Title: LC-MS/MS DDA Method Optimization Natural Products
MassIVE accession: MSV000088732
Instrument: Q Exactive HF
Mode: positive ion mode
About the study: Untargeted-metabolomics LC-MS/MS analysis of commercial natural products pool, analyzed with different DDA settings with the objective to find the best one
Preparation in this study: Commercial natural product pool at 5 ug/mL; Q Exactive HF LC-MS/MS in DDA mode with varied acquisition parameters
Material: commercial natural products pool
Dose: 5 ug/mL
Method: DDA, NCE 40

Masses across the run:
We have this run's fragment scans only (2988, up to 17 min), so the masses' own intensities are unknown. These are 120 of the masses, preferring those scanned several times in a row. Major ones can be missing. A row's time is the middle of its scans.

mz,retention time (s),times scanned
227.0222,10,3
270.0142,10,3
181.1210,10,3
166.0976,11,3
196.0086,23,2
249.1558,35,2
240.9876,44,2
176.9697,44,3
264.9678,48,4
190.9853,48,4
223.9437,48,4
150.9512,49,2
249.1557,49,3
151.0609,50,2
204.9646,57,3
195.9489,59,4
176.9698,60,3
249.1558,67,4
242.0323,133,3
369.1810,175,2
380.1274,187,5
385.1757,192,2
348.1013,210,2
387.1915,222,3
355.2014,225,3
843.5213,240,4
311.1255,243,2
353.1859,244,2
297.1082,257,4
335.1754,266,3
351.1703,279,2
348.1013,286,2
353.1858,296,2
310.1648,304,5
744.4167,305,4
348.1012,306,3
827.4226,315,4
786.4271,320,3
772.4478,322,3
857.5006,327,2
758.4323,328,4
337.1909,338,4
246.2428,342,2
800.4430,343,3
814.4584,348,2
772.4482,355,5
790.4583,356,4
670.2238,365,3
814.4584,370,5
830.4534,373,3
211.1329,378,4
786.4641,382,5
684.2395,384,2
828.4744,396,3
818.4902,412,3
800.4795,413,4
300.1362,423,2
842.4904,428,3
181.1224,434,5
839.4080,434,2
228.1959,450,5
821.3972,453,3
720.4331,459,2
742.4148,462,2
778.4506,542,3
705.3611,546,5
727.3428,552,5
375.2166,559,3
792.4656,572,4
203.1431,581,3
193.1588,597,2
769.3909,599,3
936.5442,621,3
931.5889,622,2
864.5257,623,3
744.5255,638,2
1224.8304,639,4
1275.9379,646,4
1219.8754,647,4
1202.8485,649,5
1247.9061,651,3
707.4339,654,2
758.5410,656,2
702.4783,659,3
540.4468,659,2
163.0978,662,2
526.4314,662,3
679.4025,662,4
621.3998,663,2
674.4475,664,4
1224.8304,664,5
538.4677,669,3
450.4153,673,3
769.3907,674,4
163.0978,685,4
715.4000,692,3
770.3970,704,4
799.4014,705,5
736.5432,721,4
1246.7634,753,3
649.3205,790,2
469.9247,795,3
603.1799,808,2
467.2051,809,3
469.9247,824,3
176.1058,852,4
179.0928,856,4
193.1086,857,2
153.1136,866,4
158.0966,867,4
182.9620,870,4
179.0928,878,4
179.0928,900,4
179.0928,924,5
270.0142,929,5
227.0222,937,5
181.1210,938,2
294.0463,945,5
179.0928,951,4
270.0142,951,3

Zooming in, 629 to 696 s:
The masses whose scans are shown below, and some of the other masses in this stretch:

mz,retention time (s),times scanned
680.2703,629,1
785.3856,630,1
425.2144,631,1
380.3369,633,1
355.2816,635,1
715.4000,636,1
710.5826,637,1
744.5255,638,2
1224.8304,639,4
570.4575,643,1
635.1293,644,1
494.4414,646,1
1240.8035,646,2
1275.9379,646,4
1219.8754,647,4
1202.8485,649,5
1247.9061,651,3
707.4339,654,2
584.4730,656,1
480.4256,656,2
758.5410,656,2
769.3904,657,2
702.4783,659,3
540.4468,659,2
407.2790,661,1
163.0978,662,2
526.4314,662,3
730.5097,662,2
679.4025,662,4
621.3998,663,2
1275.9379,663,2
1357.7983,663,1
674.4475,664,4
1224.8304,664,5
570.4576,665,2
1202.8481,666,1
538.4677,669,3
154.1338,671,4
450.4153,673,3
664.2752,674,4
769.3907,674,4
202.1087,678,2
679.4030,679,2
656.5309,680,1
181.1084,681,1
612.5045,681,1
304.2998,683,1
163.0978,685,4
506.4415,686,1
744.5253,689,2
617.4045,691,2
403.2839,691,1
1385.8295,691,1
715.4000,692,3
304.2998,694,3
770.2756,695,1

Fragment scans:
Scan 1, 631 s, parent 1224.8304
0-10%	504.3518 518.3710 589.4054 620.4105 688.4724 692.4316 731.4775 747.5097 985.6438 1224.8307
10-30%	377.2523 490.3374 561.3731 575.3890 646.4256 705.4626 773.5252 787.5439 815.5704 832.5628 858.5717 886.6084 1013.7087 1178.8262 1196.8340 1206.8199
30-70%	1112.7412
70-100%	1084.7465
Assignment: Ion C62H111N11NaO12+, likely [M+Na]+ of C62H111N11O12; structure open. Confidence 0.99.
Peak formulas, by exact mass:
1224.8307 = C62H111N11NaO12+ precursor
1206.8199 = C62H109N11NaO11+ (H2O lost)
1196.8340 = C61H111N11NaO11+ (CO lost)
1178.8262 = C61H109N11NaO10+ (CH2O2 lost)
1112.7412 = C55H99N11NaO11+
1084.7465 = C54H99N11NaO10+

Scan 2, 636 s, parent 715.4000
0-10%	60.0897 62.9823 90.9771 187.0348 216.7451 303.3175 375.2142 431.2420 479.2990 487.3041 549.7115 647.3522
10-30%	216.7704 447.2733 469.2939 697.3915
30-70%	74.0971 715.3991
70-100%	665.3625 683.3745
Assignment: Losses from the precursor: H2O to 697.3915, CH4O to 683.3745.

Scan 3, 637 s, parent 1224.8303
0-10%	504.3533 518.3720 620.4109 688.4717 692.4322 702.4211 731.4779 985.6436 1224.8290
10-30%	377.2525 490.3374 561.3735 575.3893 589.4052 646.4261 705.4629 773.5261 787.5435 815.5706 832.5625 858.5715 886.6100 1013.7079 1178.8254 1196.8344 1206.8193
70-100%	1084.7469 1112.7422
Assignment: Ion C62H111N11NaO12+, likely [M+Na]+ of C62H111N11O12; structure open. Confidence 0.99.
Peak formulas, by exact mass:
1224.8290 = C62H111N11NaO12+ precursor
1206.8193 = C62H109N11NaO11+ (H2O lost)
1196.8344 = C61H111N11NaO11+ (CO lost)
1178.8254 = C61H109N11NaO10+ (CH2O2 lost)
1112.7422 = C55H99N11NaO11+
1084.7469 = C54H99N11NaO10+
1013.7079 = C59H93N6O8+

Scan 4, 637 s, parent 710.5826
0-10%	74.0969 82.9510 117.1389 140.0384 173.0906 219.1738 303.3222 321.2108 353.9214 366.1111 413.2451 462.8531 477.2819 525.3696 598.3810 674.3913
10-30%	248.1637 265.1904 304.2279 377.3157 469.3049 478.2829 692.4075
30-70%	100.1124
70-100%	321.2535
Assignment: Fragments with one fitting formula: 117.1389 C6H17N2+, 100.1124 C6H14N+, 74.0969 C4H12N+.

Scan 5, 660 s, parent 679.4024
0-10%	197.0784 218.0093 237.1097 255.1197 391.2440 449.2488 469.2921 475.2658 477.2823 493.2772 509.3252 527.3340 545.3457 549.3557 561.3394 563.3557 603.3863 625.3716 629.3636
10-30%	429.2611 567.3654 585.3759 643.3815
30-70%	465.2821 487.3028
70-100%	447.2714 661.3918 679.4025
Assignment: [M+Na]+ of C35H60O11; a weak lead is Monensin B, COC(C(C)C(=O)O)C(C)C1OC2(CCC(C)(C3CCC(C)(C4OC(C5OC(O)(CO)C(C)CC5C)CC4C)O3)O2)CC(O)C1C or something close to it. Confidence 0.52. Likely class: Fatty Acyls.
Ranked candidates for C35H60O11 [M+Na]+:
Monensin B, COC(C(C)C(=O)O)C(C)C1OC2(CCC(C)(C3CCC(C)(C4OC(C5OC(O)(CO)C(C)CC5C)CC4C)O3)O2)CC(O)C1C 0.43
something else 0.57
Peak formulas, by exact mass:
679.4025 = C35H60NaO11+ precursor
661.3918 = C35H58NaO10+ (H2O lost)
603.3863 = C33H56NaO8+ (C2H4O3 lost)
585.3759 = C33H54NaO7+ (C2H6O4 lost)
527.3340 = C30H48NaO6+
487.3028 = C27H44NaO6+
469.2921 = C27H42NaO5+
465.2821 = C24H42NaO7+
447.2714 = C24H40NaO6+
429.2611 = C24H38NaO5+
255.1197 = C11H20NaO5+
197.0784 = C8H14NaO4+

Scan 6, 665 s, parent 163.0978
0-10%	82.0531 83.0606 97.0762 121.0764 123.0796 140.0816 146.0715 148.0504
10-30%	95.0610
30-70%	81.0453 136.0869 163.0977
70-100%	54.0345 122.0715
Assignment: The ion is C8H11N4+. Confidence 1.00.
Peak formulas, by exact mass:
163.0977 = C8H11N4+ precursor
136.0869 = C7H10N3+ (HCN lost)
122.0715 = C6H8N3+ (C2H3N lost)
95.0610 = C5H7N2+ (C3H4N2 lost)
81.0453 = C4H5N2+ (C4H6N2 lost)
54.0345 = C3H4N+

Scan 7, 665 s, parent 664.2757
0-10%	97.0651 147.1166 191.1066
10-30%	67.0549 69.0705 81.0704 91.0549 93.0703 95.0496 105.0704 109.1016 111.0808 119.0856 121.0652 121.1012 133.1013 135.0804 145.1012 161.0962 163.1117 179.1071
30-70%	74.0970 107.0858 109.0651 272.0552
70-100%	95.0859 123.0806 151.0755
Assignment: The ion is C36H42NO11+. Confidence 0.93.
Peak formulas, by exact mass:
272.0552 = C14H10NO5+
191.1066 = C12H15O2+
179.1071 = C11H15O2+
163.1117 = C11H15O+
161.0962 = C11H13O+
151.0755 = C9H11O2+
147.1166 = C11H15+
145.1012 = C11H13+
135.0804 = C9H11O+
133.1013 = C10H13+
123.0806 = C8H11O+
121.1012 = C9H13+
121.0652 = C8H9O+
119.0856 = C9H11+
111.0808 = C7H11O+
109.1016 = C8H13+
109.0651 = C7H9O+
107.0858 = C8H11+
105.0704 = C8H9+
97.0651 = C6H9O+
95.0859 = C7H11+
95.0496 = C6H7O+
93.0703 = C7H9+
91.0549 = C7H7+
81.0704 = C6H9+
74.0970 = C4H12N+
69.0705 = C5H9+
67.0549 = C5H7+

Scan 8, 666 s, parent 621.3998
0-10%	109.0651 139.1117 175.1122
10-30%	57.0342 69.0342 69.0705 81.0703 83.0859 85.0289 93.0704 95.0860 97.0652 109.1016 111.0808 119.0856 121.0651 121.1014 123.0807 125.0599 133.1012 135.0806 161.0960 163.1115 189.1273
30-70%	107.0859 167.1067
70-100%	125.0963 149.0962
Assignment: The ion is C35H57O9+. Confidence 0.92.
Peak formulas, by exact mass:
189.1273 = C13H17O+
175.1122 = C12H15O+
167.1067 = C10H15O2+
163.1115 = C11H15O+
161.0960 = C11H13O+
149.0962 = C10H13O+
139.1117 = C9H15O+
135.0806 = C9H11O+
133.1012 = C10H13+
125.0963 = C8H13O+
125.0599 = C7H9O2+
123.0807 = C8H11O+
121.1014 = C9H13+
121.0651 = C8H9O+
119.0856 = C9H11+
111.0808 = C7H11O+
109.1016 = C8H13+
109.0651 = C7H9O+
107.0859 = C8H11+
97.0652 = C6H9O+
95.0860 = C7H11+
93.0704 = C7H9+
85.0289 = C4H5O2+
83.0859 = C6H11+
81.0703 = C6H9+
69.0705 = C5H9+
69.0342 = C4H5O+
57.0342 = C3H5O+

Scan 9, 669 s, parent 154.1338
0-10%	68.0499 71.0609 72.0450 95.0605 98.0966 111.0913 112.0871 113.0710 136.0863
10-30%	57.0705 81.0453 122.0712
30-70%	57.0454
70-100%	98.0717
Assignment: Ion C8H16N3+, likely [M+H]+ of C8H15N3; structure open. Confidence 0.94.
Peak formulas, by exact mass:
112.0871 = C5H10N3+ (C3H6 lost)
98.0966 = C6H12N+ (C2H4N2 lost)
98.0717 = C4H8N3+ (C4H8 lost)
95.0605 = C5H7N2+ (C3H9N lost)
81.0453 = C4H5N2+ (C4H11N lost)
57.0705 = C4H9+ (C4H7N3 lost)
57.0454 = C2H5N2+ (C6H11N lost)

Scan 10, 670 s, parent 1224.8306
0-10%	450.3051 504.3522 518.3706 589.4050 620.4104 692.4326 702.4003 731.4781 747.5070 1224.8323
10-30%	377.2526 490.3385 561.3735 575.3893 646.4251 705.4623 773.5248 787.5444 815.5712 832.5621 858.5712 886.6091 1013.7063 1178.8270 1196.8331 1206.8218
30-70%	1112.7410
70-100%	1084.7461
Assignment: Ion C62H111N11NaO12+, likely [M+Na]+ of C62H111N11O12; structure open. Confidence 0.98.
Peak formulas, by exact mass:
1224.8323 = C62H111N11NaO12+ precursor
1206.8218 = C62H109N11NaO11+ (H2O lost)
1178.8270 = C61H109N11NaO10+ (CH2O2 lost)
1112.7410 = C55H99N11NaO11+
1084.7461 = C54H99N11NaO10+

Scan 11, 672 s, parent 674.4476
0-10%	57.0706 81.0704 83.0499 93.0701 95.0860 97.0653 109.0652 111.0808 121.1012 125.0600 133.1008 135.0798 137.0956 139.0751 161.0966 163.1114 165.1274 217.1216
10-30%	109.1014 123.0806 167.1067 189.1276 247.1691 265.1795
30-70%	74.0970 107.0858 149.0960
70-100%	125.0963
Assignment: This mass peaks at the same time as that of scan 5, and together they fit one molecule, C35H60O11, as [M+Na]+ there and [M+NH4]+ here. The ion is then C35H64NO11+.
Peak formulas, by exact mass:
265.1795 = C16H25O3+
247.1691 = C16H23O2+
217.1216 = C14H17O2+
189.1276 = C13H17O+
167.1067 = C10H15O2+
165.1274 = C11H17O+
163.1114 = C11H15O+
161.0966 = C11H13O+
149.0960 = C10H13O+
139.0751 = C8H11O2+
137.0956 = C9H13O+
135.0798 = C9H11O+
133.1008 = C10H13+
125.0963 = C8H13O+
125.0600 = C7H9O2+
123.0806 = C8H11O+
121.1012 = C9H13+
111.0808 = C7H11O+
109.1014 = C8H13+
109.0652 = C7H9O+
107.0858 = C8H11+
97.0653 = C6H9O+
95.0860 = C7H11+
93.0701 = C7H9+
83.0499 = C5H7O+
81.0704 = C6H9+
57.0706 = C4H9+

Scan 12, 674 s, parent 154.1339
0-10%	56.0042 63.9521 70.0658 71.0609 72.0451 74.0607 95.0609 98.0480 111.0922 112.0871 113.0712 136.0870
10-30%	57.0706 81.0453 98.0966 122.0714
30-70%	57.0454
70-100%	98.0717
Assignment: Ion C8H16N3+, likely [M+H]+ of C8H15N3; structure open. Confidence 0.94.
Peak formulas, by exact mass:
112.0871 = C5H10N3+ (C3H6 lost)
98.0966 = C6H12N+ (C2H4N2 lost)
98.0717 = C4H8N3+ (C4H8 lost)
95.0609 = C5H7N2+ (C3H9N lost)
81.0453 = C4H5N2+ (C4H11N lost)
57.0706 = C4H9+ (C4H7N3 lost)
57.0454 = C2H5N2+ (C6H11N lost)

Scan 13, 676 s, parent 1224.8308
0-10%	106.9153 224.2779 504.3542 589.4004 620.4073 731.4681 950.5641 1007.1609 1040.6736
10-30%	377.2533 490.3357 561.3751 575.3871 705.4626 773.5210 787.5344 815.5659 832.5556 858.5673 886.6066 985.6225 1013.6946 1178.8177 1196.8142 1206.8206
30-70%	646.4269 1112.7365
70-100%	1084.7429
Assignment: Ion C62H111N11NaO12+, likely [M+Na]+ of C62H111N11O12; structure open. Confidence 0.95.
Peak formulas, by exact mass:
1206.8206 = C62H109N11NaO11+ (H2O lost)
1196.8142 = C61H109N10NaO12+•
1040.6736 = C52H91N9NaO11+
950.5641 = C42H77N11NaO12+

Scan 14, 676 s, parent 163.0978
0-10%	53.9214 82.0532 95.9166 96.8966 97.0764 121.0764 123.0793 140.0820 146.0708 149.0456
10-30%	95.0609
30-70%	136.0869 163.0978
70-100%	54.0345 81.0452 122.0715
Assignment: The ion is C8H11N4+. Confidence 1.00.
Peak formulas, by exact mass:
163.0978 = C8H11N4+ precursor
136.0869 = C7H10N3+ (HCN lost)
122.0715 = C6H8N3+ (C2H3N lost)
95.0609 = C5H7N2+ (C3H4N2 lost)
81.0452 = C4H5N2+ (C4H6N2 lost)
54.0345 = C3H4N+

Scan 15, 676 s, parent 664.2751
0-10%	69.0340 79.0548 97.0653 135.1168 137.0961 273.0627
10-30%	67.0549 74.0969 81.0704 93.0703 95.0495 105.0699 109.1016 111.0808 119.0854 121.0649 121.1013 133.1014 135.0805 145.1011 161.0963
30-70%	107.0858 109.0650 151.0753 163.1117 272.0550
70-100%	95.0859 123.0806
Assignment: The ion is C36H42NO11+. Confidence 0.93.
Peak formulas, by exact mass:
272.0550 = C14H10NO5+
163.1117 = C11H15O+
161.0963 = C11H13O+
151.0753 = C9H11O2+
145.1011 = C11H13+
137.0961 = C9H13O+
135.1168 = C10H15+
135.0805 = C9H11O+
133.1014 = C10H13+
123.0806 = C8H11O+
121.1013 = C9H13+
121.0649 = C8H9O+
119.0854 = C9H11+
111.0808 = C7H11O+
109.1016 = C8H13+
109.0650 = C7H9O+
107.0858 = C8H11+
105.0699 = C8H9+
97.0653 = C6H9O+
95.0859 = C7H11+
95.0495 = C6H7O+
93.0703 = C7H9+
81.0704 = C6H9+
79.0548 = C6H7+
74.0969 = C4H12N+
69.0340 = C4H5O+
67.0549 = C5H7+

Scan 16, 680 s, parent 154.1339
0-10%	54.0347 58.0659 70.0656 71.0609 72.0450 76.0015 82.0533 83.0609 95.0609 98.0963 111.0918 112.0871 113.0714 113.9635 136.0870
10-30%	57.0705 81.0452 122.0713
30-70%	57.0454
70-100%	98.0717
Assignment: Ion C8H16N3+, likely [M+H]+ of C8H15N3; structure open. Confidence 0.94.
Peak formulas, by exact mass:
112.0871 = C5H10N3+ (C3H6 lost)
98.0963 = C6H12N+ (C2H4N2 lost)
98.0717 = C4H8N3+ (C4H8 lost)
95.0609 = C5H7N2+ (C3H9N lost)
81.0452 = C4H5N2+ (C4H11N lost)
71.0609 = C3H7N2+ (C5H9N lost)
57.0705 = C4H9+ (C4H7N3 lost)
57.0454 = C2H5N2+ (C6H11N lost)

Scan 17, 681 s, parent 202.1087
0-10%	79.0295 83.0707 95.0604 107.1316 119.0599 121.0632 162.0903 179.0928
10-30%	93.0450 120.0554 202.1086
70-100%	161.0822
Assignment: The ion is C10H12N5+. Confidence 0.99.
Peak formulas, by exact mass:
202.1086 = C10H12N5+ precursor
161.0822 = C8H9N4+ (C2H3N lost)
120.0554 = C6H6N3+ (C4H6N2 lost)
119.0599 = C7H7N2+ (C3H5N3 lost)
95.0604 = C5H7N2+
93.0450 = C5H5N2+
79.0295 = C4H3N2+

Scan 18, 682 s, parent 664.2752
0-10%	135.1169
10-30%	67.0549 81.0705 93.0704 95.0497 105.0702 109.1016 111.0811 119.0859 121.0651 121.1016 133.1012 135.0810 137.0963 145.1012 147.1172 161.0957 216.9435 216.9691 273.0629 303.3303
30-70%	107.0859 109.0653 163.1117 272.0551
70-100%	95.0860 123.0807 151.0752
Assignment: The ion is C36H42NO11+. Confidence 0.93.
Peak formulas, by exact mass:
273.0629 = C14H11NO5+•
272.0551 = C14H10NO5+
163.1117 = C11H15O+
161.0957 = C11H13O+
151.0752 = C9H11O2+
147.1172 = C11H15+
145.1012 = C11H13+
137.0963 = C9H13O+
135.1169 = C10H15+
135.0810 = C9H11O+
133.1012 = C10H13+
123.0807 = C8H11O+
121.1016 = C9H13+
121.0651 = C8H9O+
119.0859 = C9H11+
111.0811 = C7H11O+
109.1016 = C8H13+
109.0653 = C7H9O+
107.0859 = C8H11+
105.0702 = C8H9+
95.0860 = C7H11+
95.0497 = C6H7O+
93.0704 = C7H9+
81.0705 = C6H9+
67.0549 = C5H7+

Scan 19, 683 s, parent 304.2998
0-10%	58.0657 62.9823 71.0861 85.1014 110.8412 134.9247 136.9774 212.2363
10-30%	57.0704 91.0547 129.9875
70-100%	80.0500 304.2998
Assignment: [M]+ of C21H38N: Cetylpyridinium, CCCCCCCCCCCCCCCC[n+]1ccccc1, or an isomer much like it. Confidence 0.92. Likely class: Pyridines and derivatives.
Peak formulas, by exact mass:
304.2998 = C21H38N+ precursor
91.0547 = C7H7+
85.1014 = C6H13+
80.0500 = C5H6N+
71.0861 = C5H11+
58.0657 = C3H8N+
57.0704 = C4H9+

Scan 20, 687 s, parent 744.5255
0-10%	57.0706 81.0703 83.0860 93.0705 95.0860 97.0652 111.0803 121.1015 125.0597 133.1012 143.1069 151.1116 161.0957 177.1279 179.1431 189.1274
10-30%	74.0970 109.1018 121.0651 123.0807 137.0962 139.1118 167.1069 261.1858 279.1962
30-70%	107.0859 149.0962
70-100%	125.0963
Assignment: The ion is C40H74NO11+. Confidence 0.97.
Peak formulas, by exact mass:
279.1962 = C17H27O3+
261.1858 = C17H25O2+
189.1274 = C13H17O+
179.1431 = C12H19O+
177.1279 = C12H17O+
167.1069 = C10H15O2+
161.0957 = C11H13O+
151.1116 = C10H15O+
149.0962 = C10H13O+
143.1069 = C8H15O2+
139.1118 = C9H15O+
137.0962 = C9H13O+
133.1012 = C10H13+
125.0963 = C8H13O+
125.0597 = C7H9O2+
123.0807 = C8H11O+
121.1015 = C9H13+
121.0651 = C8H9O+
111.0803 = C7H11O+
109.1018 = C8H13+
107.0859 = C8H11+
97.0652 = C6H9O+
95.0860 = C7H11+
93.0705 = C7H9+
83.0860 = C6H11+
81.0703 = C6H9+
57.0706 = C4H9+

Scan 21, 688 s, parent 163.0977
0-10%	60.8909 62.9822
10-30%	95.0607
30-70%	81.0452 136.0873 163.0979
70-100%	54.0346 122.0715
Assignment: The ion is C8H11N4+. Confidence 1.00.
Peak formulas, by exact mass:
163.0979 = C8H11N4+ precursor
136.0873 = C7H10N3+ (HCN lost)
122.0715 = C6H8N3+ (C2H3N lost)
95.0607 = C5H7N2+ (C3H4N2 lost)
81.0452 = C4H5N2+ (C4H6N2 lost)
54.0346 = C3H4N+

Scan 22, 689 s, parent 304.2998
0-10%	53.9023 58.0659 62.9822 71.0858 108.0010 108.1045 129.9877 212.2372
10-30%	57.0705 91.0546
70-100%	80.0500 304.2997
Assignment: [M]+ of C21H38N: Cetylpyridinium, CCCCCCCCCCCCCCCC[n+]1ccccc1, or an isomer much like it. Confidence 0.91. Likely class: Pyridines and derivatives.
Peak formulas, by exact mass:
304.2997 = C21H38N+ precursor
212.2372 = C14H30N+ (C7H8 lost)
91.0546 = C7H7+
80.0500 = C5H6N+
71.0858 = C5H11+
58.0659 = C3H8N+
57.0705 = C4H9+

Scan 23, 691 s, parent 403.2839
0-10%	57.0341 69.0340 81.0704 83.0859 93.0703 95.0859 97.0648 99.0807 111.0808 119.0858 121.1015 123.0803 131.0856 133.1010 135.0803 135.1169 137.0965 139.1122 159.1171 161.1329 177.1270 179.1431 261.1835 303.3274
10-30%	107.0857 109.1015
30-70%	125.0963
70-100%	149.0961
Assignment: The ion is C25H39O4+. Confidence 0.94.
Peak formulas, by exact mass:
179.1431 = C12H19O+
177.1270 = C12H17O+
149.0961 = C10H13O+
139.1122 = C9H15O+
137.0965 = C9H13O+
135.0803 = C9H11O+
133.1010 = C10H13+
131.0856 = C10H11+
125.0963 = C8H13O+
123.0803 = C8H11O+
121.1015 = C9H13+
119.0858 = C9H11+
109.1015 = C8H13+
107.0857 = C8H11+
99.0807 = C6H11O+
95.0859 = C7H11+
93.0703 = C7H9+
81.0704 = C6H9+
69.0340 = C4H5O+
57.0341 = C3H5O+

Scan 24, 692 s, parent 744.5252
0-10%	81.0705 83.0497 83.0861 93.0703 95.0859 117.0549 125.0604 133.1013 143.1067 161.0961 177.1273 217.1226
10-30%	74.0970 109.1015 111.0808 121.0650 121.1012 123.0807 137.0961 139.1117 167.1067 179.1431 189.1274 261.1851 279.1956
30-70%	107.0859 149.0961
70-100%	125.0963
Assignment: The ion is C40H74NO11+. Confidence 0.97.
Peak formulas, by exact mass:
279.1956 = C17H27O3+
261.1851 = C17H25O2+
217.1226 = C14H17O2+
189.1274 = C13H17O+
179.1431 = C12H19O+
177.1273 = C12H17O+
167.1067 = C10H15O2+
161.0961 = C11H13O+
149.0961 = C10H13O+
143.1067 = C8H15O2+
139.1117 = C9H15O+
137.0961 = C9H13O+
133.1013 = C10H13+
125.0963 = C8H13O+
125.0604 = C7H9O2+
123.0807 = C8H11O+
121.1012 = C9H13+
121.0650 = C8H9O+
117.0549 = C5H9O3+
111.0808 = C7H11O+
109.1015 = C8H13+
107.0859 = C8H11+
95.0859 = C7H11+
93.0703 = C7H9+
83.0861 = C6H11+
83.0497 = C5H7O+
81.0705 = C6H9+

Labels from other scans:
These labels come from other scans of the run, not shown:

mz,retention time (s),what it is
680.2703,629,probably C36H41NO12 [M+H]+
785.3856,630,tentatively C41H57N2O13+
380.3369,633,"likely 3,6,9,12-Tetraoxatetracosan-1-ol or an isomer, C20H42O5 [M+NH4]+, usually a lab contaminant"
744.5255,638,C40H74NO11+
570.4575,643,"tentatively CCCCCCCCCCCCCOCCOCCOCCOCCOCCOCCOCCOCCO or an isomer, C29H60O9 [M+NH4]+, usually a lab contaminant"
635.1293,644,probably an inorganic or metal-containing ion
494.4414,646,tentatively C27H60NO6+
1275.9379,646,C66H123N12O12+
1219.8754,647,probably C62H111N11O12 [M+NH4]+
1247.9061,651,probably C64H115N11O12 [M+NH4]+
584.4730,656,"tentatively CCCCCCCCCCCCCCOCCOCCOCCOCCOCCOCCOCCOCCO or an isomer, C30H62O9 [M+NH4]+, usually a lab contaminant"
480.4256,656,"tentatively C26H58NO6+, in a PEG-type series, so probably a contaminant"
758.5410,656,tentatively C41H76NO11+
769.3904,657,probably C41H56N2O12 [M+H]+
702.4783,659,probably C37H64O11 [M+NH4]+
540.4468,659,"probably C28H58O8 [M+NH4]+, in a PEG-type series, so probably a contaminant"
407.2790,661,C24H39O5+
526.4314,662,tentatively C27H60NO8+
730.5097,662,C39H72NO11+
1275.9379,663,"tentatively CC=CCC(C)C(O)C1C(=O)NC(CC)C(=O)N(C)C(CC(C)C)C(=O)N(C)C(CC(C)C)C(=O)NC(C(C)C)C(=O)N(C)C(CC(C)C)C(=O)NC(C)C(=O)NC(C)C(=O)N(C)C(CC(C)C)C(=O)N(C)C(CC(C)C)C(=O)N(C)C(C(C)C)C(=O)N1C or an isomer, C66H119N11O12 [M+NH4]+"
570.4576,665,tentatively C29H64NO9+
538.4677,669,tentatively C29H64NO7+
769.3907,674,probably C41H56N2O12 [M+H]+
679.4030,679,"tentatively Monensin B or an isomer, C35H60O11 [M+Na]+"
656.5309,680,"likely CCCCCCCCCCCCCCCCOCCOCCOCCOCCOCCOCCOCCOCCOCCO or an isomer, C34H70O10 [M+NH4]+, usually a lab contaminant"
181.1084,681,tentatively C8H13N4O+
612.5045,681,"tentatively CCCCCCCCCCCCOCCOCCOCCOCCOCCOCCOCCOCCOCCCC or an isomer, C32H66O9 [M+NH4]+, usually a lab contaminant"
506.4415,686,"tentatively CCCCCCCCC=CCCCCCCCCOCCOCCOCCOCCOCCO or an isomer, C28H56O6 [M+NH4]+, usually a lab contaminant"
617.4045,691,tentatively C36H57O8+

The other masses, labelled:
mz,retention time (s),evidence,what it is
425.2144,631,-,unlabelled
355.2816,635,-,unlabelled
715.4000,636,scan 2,unlabelled
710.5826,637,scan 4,unlabelled
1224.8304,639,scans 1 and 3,probably C62H111N11O12 [M+Na]+
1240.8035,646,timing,probably [M+K]+ of the molecule that gives 1219.8754 (C62H111N11O12)
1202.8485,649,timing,probably [M+H]+ of the molecule that gives 1219.8754 (C62H111N11O12)
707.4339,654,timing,probably [M+Na]+ of the molecule that gives 702.4783 (C37H64O11)
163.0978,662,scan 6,C8H11N4+
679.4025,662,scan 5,"tentatively Monensin B or an isomer, C35H60O11 [M+Na]+"
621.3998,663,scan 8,C35H57O9+
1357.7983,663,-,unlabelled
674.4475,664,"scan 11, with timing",probably [M+NH4]+ of the molecule that gives 679.4025 (tentatively Monensin B or an isomer)
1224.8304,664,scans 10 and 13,probably C62H111N11O12 [M+Na]+
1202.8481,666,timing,probably [M+H]+ of the molecule that gives 1224.8304 (C62H111N11O12)
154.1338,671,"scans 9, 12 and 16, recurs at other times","probably C8H15N3 [M+H]+ (perhaps background, or a peak's tail)"
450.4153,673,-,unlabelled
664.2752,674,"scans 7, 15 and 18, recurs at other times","C36H42NO11+ (perhaps background, or a peak's tail)"
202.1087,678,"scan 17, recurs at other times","C10H12N5+ (perhaps background, or a peak's tail)"
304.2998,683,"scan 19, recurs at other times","Cetylpyridinium or an isomer, C21H38N [M]+, usually a lab contaminant (perhaps background, or a peak's tail)"
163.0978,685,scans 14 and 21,C8H11N4+
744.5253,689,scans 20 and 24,C40H74NO11+
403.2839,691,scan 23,C25H39O4+
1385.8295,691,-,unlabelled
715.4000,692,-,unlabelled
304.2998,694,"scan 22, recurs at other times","Cetylpyridinium or an isomer, C21H38N [M]+, usually a lab contaminant (perhaps background, or a peak's tail)"
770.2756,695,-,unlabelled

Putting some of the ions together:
- At 647 s, 3 masses probably come from one molecule, C62H111N11O12: 1219.8754 [M+NH4]+, 1202.8485 [M+H]+ and 1240.8035 [M+K]+.
- At 659 s, 2 masses probably come from one molecule, C37H64O11: 702.4783 [M+NH4]+ and 707.4339 [M+Na]+.
- At 662 s, 2 masses probably come from one molecule, tentatively Monensin B or an isomer (C35H60O11): 679.4025 [M+Na]+ and 674.4475 [M+NH4]+.
- At 664 s, 2 masses probably come from one molecule, C62H111N11O12: 1224.8304 [M+Na]+ and 1202.8481 [M+H]+.